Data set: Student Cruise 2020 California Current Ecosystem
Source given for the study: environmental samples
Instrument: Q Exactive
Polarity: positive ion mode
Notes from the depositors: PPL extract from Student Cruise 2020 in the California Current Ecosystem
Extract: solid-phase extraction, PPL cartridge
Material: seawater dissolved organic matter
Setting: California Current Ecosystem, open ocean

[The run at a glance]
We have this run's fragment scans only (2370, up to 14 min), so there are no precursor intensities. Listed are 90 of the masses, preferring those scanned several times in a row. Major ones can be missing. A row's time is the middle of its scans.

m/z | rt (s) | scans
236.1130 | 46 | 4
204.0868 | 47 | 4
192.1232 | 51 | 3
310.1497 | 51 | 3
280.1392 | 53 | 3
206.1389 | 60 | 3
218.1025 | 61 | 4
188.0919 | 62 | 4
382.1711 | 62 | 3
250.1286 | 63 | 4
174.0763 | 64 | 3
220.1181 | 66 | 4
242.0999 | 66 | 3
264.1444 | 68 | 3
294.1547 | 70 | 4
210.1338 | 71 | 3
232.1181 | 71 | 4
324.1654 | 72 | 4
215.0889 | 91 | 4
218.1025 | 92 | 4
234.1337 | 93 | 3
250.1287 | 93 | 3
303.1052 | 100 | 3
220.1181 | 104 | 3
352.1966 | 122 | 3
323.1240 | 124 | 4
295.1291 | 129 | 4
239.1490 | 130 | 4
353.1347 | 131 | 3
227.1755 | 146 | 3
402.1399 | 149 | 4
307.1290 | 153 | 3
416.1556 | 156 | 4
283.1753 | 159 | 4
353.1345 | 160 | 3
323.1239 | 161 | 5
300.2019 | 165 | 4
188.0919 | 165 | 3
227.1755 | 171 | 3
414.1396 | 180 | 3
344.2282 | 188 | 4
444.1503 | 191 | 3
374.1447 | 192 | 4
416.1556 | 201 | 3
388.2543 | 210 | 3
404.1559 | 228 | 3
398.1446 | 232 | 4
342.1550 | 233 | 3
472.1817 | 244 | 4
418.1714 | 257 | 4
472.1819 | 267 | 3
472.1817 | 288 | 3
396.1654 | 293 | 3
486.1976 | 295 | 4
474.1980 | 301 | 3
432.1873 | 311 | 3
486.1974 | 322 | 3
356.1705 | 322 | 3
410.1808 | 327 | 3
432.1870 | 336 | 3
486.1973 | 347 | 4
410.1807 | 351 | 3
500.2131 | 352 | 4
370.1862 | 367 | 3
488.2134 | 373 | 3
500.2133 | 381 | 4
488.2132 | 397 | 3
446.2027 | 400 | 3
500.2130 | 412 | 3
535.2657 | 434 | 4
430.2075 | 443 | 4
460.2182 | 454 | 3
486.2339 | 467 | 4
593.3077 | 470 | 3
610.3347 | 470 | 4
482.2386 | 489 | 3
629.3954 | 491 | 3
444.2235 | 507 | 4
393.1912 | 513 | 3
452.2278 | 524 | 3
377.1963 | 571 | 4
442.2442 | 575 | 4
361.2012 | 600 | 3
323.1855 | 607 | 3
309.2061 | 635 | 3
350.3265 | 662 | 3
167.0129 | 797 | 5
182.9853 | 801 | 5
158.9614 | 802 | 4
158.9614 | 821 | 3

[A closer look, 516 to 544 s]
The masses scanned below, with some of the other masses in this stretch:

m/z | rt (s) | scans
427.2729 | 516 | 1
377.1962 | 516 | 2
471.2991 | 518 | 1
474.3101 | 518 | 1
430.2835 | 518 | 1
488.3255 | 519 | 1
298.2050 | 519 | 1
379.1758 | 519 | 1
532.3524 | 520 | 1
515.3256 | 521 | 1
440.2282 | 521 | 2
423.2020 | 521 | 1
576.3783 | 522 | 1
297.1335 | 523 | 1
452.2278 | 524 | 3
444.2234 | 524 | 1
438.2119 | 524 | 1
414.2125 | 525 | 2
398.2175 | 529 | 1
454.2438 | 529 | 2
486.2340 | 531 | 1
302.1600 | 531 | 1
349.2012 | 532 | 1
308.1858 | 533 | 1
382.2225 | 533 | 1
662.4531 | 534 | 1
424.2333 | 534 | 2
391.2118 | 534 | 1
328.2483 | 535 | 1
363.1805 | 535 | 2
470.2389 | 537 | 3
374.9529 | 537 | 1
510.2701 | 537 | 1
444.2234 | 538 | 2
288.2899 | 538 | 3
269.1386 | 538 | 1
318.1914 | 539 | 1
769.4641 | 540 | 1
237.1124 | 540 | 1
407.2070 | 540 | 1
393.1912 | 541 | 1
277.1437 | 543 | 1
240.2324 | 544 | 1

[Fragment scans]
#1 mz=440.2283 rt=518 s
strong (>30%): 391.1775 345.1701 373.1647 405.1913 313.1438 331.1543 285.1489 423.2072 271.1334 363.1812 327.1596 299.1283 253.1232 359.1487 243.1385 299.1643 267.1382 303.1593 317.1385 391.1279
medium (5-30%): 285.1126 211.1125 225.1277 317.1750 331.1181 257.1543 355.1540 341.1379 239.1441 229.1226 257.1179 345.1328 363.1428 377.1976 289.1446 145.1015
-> Likely formula C22H30O8 ([M+NH4]+, ion C22H34NO8+).
Annotated peaks:
145.1015 = C11H13+
211.1125 = C15H15O+
225.1277 = C16H17O+
229.1226 = C15H17O2+
239.1441 = C17H19O+
243.1385 = C16H19O2+
257.1543 = C17H21O2+
289.1446 = C17H21O4+
299.1643 = C19H23O3+
303.1593 = C18H23O4+
313.1438 = C19H21O4+
317.1750 = C19H25O4+
327.1596 = C20H23O4+
331.1543 = C19H23O5+
345.1701 = C20H25O5+
363.1812 = C20H27O6+
373.1647 = C21H25O6+
377.1976 = C21H29O6+
391.1775 = C21H27O7+
405.1913 = C22H29O7+

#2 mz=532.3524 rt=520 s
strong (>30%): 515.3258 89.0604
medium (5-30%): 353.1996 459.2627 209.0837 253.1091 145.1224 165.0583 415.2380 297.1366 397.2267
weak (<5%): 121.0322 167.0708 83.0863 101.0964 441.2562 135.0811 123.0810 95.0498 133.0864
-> Ion formula probably C24H54NO9S+.
Annotated peaks:
89.0604 = C4H9O2+
121.0322 = C4H9O2S+
145.1224 = C8H17O2+
165.0583 = C6H13O3S+
415.2380 = C18H39O8S+
459.2627 = C20H43O9S+
515.3258 = C24H51O9S+

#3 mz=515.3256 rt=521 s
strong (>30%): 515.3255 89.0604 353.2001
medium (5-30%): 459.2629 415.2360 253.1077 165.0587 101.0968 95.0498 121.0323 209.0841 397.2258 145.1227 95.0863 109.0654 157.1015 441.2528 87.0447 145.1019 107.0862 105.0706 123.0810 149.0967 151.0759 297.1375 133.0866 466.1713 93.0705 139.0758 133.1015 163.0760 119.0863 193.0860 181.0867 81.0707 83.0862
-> Ion formula probably C24H51O9S+. This ion alone may not settle the call.
Annotated peaks:
81.0707 = C6H9+
83.0862 = C6H11+
87.0447 = C4H7O2+
89.0604 = C4H9O2+
93.0705 = C7H9+
95.0498 = C6H7O+
95.0863 = C7H11+
101.0968 = C6H13O+
105.0706 = C8H9+
107.0862 = C8H11+
109.0654 = C7H9O+
119.0863 = C9H11+
121.0323 = C4H9O2S+
123.0810 = C8H11O+
133.0866 = C6H13O3+
133.1015 = C10H13+
139.0758 = C8H11O2+
145.1019 = C11H13+
145.1227 = C8H17O2+
149.0967 = C10H13O+
151.0759 = C9H11O2+
157.1015 = C12H13+
163.0760 = C10H11O2+
165.0587 = C6H13O3S+
181.0867 = C10H13O3+
193.0860 = C11H13O3+
209.0841 = C8H17O4S+
253.1077 = C13H17O5+
297.1375 = C12H25O6S+
353.2001 = C16H33O6S+
397.2258 = C18H37O7S+
441.2528 = C20H41O8S+
459.2629 = C20H43O9S+
515.3255 = C24H51O9S+ precursor

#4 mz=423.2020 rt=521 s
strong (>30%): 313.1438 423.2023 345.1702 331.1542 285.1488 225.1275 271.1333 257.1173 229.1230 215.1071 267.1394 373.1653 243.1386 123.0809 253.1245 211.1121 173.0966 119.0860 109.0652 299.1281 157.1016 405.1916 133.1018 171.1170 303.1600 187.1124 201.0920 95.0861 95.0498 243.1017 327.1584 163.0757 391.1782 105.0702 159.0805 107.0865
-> Likely formula C22H30O8 ([M+H]+, ion C22H31O8+).
Annotated peaks:
95.0498 = C6H7O+
95.0861 = C7H11+
105.0702 = C8H9+
107.0865 = C8H11+
109.0652 = C7H9O+
119.0860 = C9H11+
123.0809 = C8H11O+
133.1018 = C10H13+
157.1016 = C12H13+
159.0805 = C11H11O+
163.0757 = C10H11O2+
171.1170 = C13H15+
173.0966 = C12H13O+
187.1124 = C13H15O+
201.0920 = C13H13O2+
211.1121 = C15H15O+
215.1071 = C14H15O2+
225.1275 = C16H17O+
229.1230 = C15H17O2+
243.1017 = C15H15O3+
243.1386 = C16H19O2+
257.1173 = C16H17O3+
271.1333 = C17H19O3+
285.1488 = C18H21O3+
303.1600 = C18H23O4+
313.1438 = C19H21O4+
331.1542 = C19H23O5+
345.1702 = C20H25O5+
373.1653 = C21H25O6+
405.1916 = C22H29O7+
423.2023 = C22H31O8+ precursor

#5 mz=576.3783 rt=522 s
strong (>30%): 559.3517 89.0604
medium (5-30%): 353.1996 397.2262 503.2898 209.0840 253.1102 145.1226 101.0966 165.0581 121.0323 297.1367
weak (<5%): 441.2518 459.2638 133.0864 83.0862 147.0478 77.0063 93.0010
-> Likely formula C26H54O10S ([M+NH4]+, ion C26H58NO10S+).
Annotated peaks:
89.0604 = C4H9O2+
101.0966 = C6H13O+
121.0323 = C4H9O2S+
133.0864 = C6H13O3+
145.1226 = C8H17O2+
165.0581 = C6H13O3S+
459.2638 = C20H43O9S+
503.2898 = C22H47O10S+
559.3517 = C26H55O10S+

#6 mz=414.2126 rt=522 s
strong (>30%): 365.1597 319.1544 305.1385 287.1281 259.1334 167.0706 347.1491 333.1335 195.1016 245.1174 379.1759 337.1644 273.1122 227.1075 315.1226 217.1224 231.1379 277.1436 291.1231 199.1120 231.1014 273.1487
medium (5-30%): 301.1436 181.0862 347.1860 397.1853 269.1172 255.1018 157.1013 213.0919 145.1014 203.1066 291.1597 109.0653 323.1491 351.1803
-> Likely formula C20H28O8 ([M+NH4]+, ion C20H32NO8+).
Annotated peaks:
109.0653 = C7H9O+
145.1014 = C11H13+
157.1013 = C12H13+
167.0706 = C9H11O3+
181.0862 = C10H13O3+
195.1016 = C11H15O3+
199.1120 = C14H15O+
203.1066 = C13H15O2+
213.0919 = C14H13O2+
217.1224 = C14H17O2+
227.1075 = C15H15O2+
231.1379 = C15H19O2+
273.1487 = C17H21O3+
277.1436 = C16H21O4+
287.1281 = C17H19O4+
291.1597 = C17H23O4+
301.1436 = C18H21O4+
305.1385 = C17H21O5+
319.1544 = C18H23O5+
323.1491 = C17H23O6+
333.1335 = C18H21O6+
347.1491 = C19H23O6+
351.1803 = C19H27O6+
365.1597 = C19H25O7+
379.1759 = C20H27O7+

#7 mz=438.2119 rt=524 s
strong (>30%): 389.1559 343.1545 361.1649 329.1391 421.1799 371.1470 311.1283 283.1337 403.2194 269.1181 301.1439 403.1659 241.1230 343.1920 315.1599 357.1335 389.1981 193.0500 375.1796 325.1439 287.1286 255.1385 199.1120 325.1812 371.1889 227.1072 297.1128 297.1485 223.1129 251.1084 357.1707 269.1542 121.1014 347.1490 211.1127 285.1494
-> Likely formula C22H28O8 ([M+NH4]+, ion C22H32NO8+).
Annotated peaks:
121.1014 = C9H13+
193.0500 = C10H9O4+
199.1120 = C14H15O+
211.1127 = C15H15O+
223.1129 = C16H15O+
227.1072 = C15H15O2+
241.1230 = C16H17O2+
255.1385 = C17H19O2+
269.1542 = C18H21O2+
285.1494 = C18H21O3+
287.1286 = C17H19O4+
301.1439 = C18H21O4+
311.1283 = C19H19O4+
315.1599 = C19H23O4+
325.1439 = C20H21O4+
325.1812 = C21H25O3+
329.1391 = C19H21O5+
343.1545 = C20H23O5+
343.1920 = C21H27O4+
357.1335 = C20H21O6+
357.1707 = C21H25O5+
361.1649 = C20H25O6+

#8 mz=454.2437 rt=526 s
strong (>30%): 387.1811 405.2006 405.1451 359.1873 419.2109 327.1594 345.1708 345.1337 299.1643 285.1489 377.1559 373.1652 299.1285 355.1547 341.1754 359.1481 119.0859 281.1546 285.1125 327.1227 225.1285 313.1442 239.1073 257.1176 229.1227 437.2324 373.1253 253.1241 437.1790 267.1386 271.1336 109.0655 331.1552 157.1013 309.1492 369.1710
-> Likely formula C23H32O8 ([M+NH4]+, ion C23H36NO8+).

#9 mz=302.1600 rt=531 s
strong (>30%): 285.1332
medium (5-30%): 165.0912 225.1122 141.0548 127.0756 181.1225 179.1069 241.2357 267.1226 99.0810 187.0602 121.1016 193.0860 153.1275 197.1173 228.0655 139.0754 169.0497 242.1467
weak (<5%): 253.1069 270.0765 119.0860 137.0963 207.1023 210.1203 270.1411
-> Likely formula C14H20O6 ([M+NH4]+, ion C14H24NO6+).
Annotated peaks:
99.0810 = C6H11O+
121.1016 = C9H13+
127.0756 = C7H11O2+
139.0754 = C8H11O2+
141.0548 = C7H9O3+
153.1275 = C10H17O+
165.0912 = C10H13O2+
169.0497 = C8H9O4+
179.1069 = C11H15O2+
181.1225 = C11H17O2+
187.0602 = C8H11O5+
193.0860 = C11H13O3+
197.1173 = C11H17O3+
225.1122 = C12H17O4+

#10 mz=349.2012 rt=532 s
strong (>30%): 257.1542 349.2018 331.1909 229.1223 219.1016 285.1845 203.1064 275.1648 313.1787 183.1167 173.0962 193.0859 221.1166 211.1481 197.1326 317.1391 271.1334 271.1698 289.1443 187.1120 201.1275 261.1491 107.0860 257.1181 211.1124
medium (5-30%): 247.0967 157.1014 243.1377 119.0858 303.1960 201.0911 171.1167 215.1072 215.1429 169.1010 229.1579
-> Likely formula C20H28O5 ([M+H]+, ion C20H29O5+).
Annotated peaks:
107.0860 = C8H11+
119.0858 = C9H11+
157.1014 = C12H13+
169.1010 = C13H13+
171.1167 = C13H15+
173.0962 = C12H13O+
183.1167 = C14H15+
187.1120 = C13H15O+
193.0859 = C11H13O3+
197.1326 = C15H17+
201.0911 = C13H13O2+
201.1275 = C14H17O+
211.1481 = C16H19+
215.1072 = C14H15O2+
215.1429 = C15H19O+
219.1016 = C13H15O3+
229.1223 = C15H17O2+
247.0967 = C14H15O4+
257.1542 = C17H21O2+
261.1491 = C16H21O3+
271.1334 = C17H19O3+
271.1698 = C18H23O2+
275.1648 = C17H23O3+
289.1443 = C17H21O4+
303.1960 = C19H27O3+
331.1909 = C20H27O4+
349.2018 = C20H29O5+ precursor

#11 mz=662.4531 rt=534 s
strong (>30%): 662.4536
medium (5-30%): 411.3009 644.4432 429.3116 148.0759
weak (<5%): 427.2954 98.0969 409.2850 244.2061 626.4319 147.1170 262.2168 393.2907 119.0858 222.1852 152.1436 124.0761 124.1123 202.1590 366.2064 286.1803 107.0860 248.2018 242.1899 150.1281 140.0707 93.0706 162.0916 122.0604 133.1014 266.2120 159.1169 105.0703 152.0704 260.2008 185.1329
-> Ion formula probably C40H60N3O5+.
Annotated peaks:
93.0706 = C7H9+
98.0969 = C6H12N+
107.0860 = C8H11+
119.0858 = C9H11+
122.0604 = C7H8NO+
124.0761 = C7H10NO+
124.1123 = C8H14N+
133.1014 = C10H13+
140.0707 = C7H10NO2+
147.1170 = C11H15+
148.0759 = C9H10NO+
150.1281 = C10H16N+
152.1436 = C10H18N+
162.0916 = C10H12NO+
202.1590 = C14H20N+
222.1852 = C14H24NO+
244.2061 = C17H26N+
248.2018 = C16H26NO+
262.2168 = C17H28NO+
266.2120 = C16H28NO2+
286.1803 = C18H24NO2+
393.2907 = C26H37N2O+
409.2850 = C23H39NO5+•
411.3009 = C26H39N2O2+
429.3116 = C26H41N2O3+
626.4319 = C40H56N3O3+
644.4432 = C40H58N3O4+
662.4536 = C40H60N3O5+ precursor

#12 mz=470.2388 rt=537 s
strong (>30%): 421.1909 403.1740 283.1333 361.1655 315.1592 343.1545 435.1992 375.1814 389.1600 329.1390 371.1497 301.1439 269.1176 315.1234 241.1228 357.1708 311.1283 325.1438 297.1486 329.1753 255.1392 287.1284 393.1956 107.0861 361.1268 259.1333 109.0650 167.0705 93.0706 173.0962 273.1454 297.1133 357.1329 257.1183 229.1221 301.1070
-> Likely formula C23H32O9 ([M+NH4]+, ion C23H36NO9+).

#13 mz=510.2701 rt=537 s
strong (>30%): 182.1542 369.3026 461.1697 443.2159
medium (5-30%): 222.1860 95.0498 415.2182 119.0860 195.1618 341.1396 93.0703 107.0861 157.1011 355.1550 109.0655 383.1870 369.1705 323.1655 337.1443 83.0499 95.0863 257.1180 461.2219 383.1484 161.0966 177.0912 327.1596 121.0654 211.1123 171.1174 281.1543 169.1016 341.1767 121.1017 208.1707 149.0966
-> Small ions: 171.1174 C13H15+, 169.1016 C13H13+, 149.0966 C10H13O+, 121.1017 C9H13+, 121.0654 C8H9O+, 119.0860 C9H11+, 109.0655 C7H9O+, 107.0861 C8H11+, 95.0863 C7H11+, 95.0498 C6H7O+, 93.0703 C7H9+, 83.0499 C5H7O+. Formula: undetermined. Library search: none.

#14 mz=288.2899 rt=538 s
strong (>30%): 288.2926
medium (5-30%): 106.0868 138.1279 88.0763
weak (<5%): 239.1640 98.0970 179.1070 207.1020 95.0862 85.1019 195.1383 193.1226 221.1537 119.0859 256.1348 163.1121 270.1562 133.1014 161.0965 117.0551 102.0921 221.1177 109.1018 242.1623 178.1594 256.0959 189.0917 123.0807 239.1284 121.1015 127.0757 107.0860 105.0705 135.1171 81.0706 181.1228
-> Tentative formulas, best first: C17H38NO2+ 0.74. If right, neutral C17H37NO2, [M+H]+. If C17H38NO2+: fragment formulas: 138.1279 C9H16N+, 121.1015 C9H13+, 109.1018 C8H13+, 107.0860 C8H11+, 106.0868 C4H12NO2+, 102.0921 C5H12NO+, 98.0970 C6H12N+, 95.0862 C7H11+, 88.0763 C4H10NO+, 85.1019 C6H13+. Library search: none.

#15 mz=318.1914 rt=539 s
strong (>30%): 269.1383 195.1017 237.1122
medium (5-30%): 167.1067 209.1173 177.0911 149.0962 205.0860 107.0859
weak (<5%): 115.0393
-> Likely formula C15H24O6 ([M+NH4]+, ion C15H28NO6+).

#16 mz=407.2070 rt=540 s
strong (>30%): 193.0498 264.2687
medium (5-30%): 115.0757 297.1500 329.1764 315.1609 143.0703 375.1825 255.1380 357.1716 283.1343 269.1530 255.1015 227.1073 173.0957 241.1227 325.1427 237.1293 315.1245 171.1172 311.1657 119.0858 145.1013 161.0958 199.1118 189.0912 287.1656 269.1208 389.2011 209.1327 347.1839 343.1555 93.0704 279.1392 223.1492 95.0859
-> Likely formula C22H30O7 ([M+H]+, ion C22H31O7+).
Annotated peaks:
93.0704 = C7H9+
95.0859 = C7H11+
115.0757 = C6H11O2+
119.0858 = C9H11+
143.0703 = C7H11O3+
145.1013 = C11H13+
161.0958 = C11H13O+
171.1172 = C13H15+
189.0912 = C12H13O2+
193.0498 = C10H9O4+
199.1118 = C14H15O+
209.1327 = C16H17+
223.1492 = C17H19+
227.1073 = C15H15O2+
241.1227 = C16H17O2+
255.1380 = C17H19O2+
279.1392 = C19H19O2+
287.1656 = C18H23O3+
297.1500 = C19H21O3+
311.1657 = C20H23O3+
315.1609 = C19H23O4+
329.1764 = C20H25O4+
343.1555 = C20H23O5+
357.1716 = C21H25O5+
375.1825 = C21H27O6+

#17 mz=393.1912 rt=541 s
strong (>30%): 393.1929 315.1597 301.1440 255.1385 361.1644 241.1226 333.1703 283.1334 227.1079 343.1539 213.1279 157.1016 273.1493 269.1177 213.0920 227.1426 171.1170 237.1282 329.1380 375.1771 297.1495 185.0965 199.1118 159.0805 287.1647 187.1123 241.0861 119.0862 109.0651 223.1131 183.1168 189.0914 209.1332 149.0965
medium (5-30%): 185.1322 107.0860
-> Likely formula C21H28O7 ([M+H]+, ion C21H29O7+).
Annotated peaks:
107.0860 = C8H11+
109.0651 = C7H9O+
119.0862 = C9H11+
149.0965 = C10H13O+
157.1016 = C12H13+
159.0805 = C11H11O+
171.1170 = C13H15+
183.1168 = C14H15+
185.0965 = C13H13O+
185.1322 = C14H17+
187.1123 = C13H15O+
189.0914 = C12H13O2+
199.1118 = C14H15O+
209.1332 = C16H17+
213.0920 = C14H13O2+
213.1279 = C15H17O+
227.1079 = C15H15O2+
241.1226 = C16H17O2+
255.1385 = C17H19O2+
273.1493 = C17H21O3+
283.1334 = C18H19O3+
287.1647 = C18H23O3+
297.1495 = C19H21O3+
301.1440 = C18H21O4+
315.1597 = C19H23O4+
333.1703 = C19H25O5+
393.1929 = C21H29O7+ precursor

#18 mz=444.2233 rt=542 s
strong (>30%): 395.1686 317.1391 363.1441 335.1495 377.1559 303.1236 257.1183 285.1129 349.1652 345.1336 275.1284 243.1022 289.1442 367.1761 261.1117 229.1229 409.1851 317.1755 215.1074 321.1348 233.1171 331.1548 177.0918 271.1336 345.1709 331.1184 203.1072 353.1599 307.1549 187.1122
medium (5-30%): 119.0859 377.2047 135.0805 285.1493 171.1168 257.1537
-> Ion formula C21H34NO9+; adduct and structure open.
Annotated peaks:
119.0859 = C9H11+
135.0805 = C9H11O+
171.1168 = C13H15+
177.0918 = C11H13O2+
187.1122 = C13H15O+
203.1072 = C13H15O2+
215.1074 = C14H15O2+
229.1229 = C15H17O2+
243.1022 = C15H15O3+
285.1493 = C18H21O3+
307.1549 = C17H23O5+
317.1391 = C18H21O5+
317.1755 = C19H25O4+
331.1184 = C18H19O6+
331.1548 = C19H23O5+
335.1495 = C18H23O6+
345.1336 = C19H21O6+
345.1709 = C20H25O5+
349.1652 = C19H25O6+
353.1599 = C18H25O7+
363.1441 = C19H23O7+
367.1761 = C19H27O7+

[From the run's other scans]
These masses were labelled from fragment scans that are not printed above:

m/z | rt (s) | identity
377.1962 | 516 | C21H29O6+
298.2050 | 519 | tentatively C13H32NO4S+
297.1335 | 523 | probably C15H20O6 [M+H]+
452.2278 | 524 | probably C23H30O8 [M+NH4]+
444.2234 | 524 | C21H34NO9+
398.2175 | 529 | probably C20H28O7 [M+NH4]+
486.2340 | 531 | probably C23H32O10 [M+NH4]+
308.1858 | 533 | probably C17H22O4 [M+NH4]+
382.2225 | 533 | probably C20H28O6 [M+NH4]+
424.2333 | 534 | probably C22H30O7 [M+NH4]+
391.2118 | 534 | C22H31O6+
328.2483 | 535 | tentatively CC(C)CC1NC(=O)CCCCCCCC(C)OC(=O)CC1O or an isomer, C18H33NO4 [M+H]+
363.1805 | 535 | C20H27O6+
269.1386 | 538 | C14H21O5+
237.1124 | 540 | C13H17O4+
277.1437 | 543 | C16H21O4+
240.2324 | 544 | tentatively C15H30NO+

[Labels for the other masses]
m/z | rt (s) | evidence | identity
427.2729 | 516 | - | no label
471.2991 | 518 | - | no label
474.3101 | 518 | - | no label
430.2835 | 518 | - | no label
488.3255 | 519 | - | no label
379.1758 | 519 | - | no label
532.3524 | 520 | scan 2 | tentatively C24H54NO9S+
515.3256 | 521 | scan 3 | tentatively C24H51O9S+
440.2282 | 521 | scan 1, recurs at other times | probably C22H30O8 [M+NH4]+ (perhaps background, or a peak's tail)
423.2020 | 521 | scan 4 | probably C22H30O8 [M+H]+
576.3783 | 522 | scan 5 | probably C26H54O10S [M+NH4]+
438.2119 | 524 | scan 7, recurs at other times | probably C22H28O8 [M+NH4]+ (perhaps background, or a peak's tail)
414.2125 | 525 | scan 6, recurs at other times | probably C20H28O8 [M+NH4]+ (perhaps background, or a peak's tail)
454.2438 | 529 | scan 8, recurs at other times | probably C23H32O8 [M+NH4]+ (perhaps background, or a peak's tail)
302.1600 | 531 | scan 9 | probably C14H20O6 [M+NH4]+
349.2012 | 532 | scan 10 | probably C20H28O5 [M+H]+
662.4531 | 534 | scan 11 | tentatively C40H60N3O5+
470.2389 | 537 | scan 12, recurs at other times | probably C23H32O9 [M+NH4]+ (perhaps background, or a peak's tail)
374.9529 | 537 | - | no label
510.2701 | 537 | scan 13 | no label
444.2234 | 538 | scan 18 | C21H34NO9+
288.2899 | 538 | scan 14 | no label
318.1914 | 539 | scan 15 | probably C15H24O6 [M+NH4]+
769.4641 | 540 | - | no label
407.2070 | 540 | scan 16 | probably C22H30O7 [M+H]+
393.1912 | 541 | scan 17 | probably C21H28O7 [M+H]+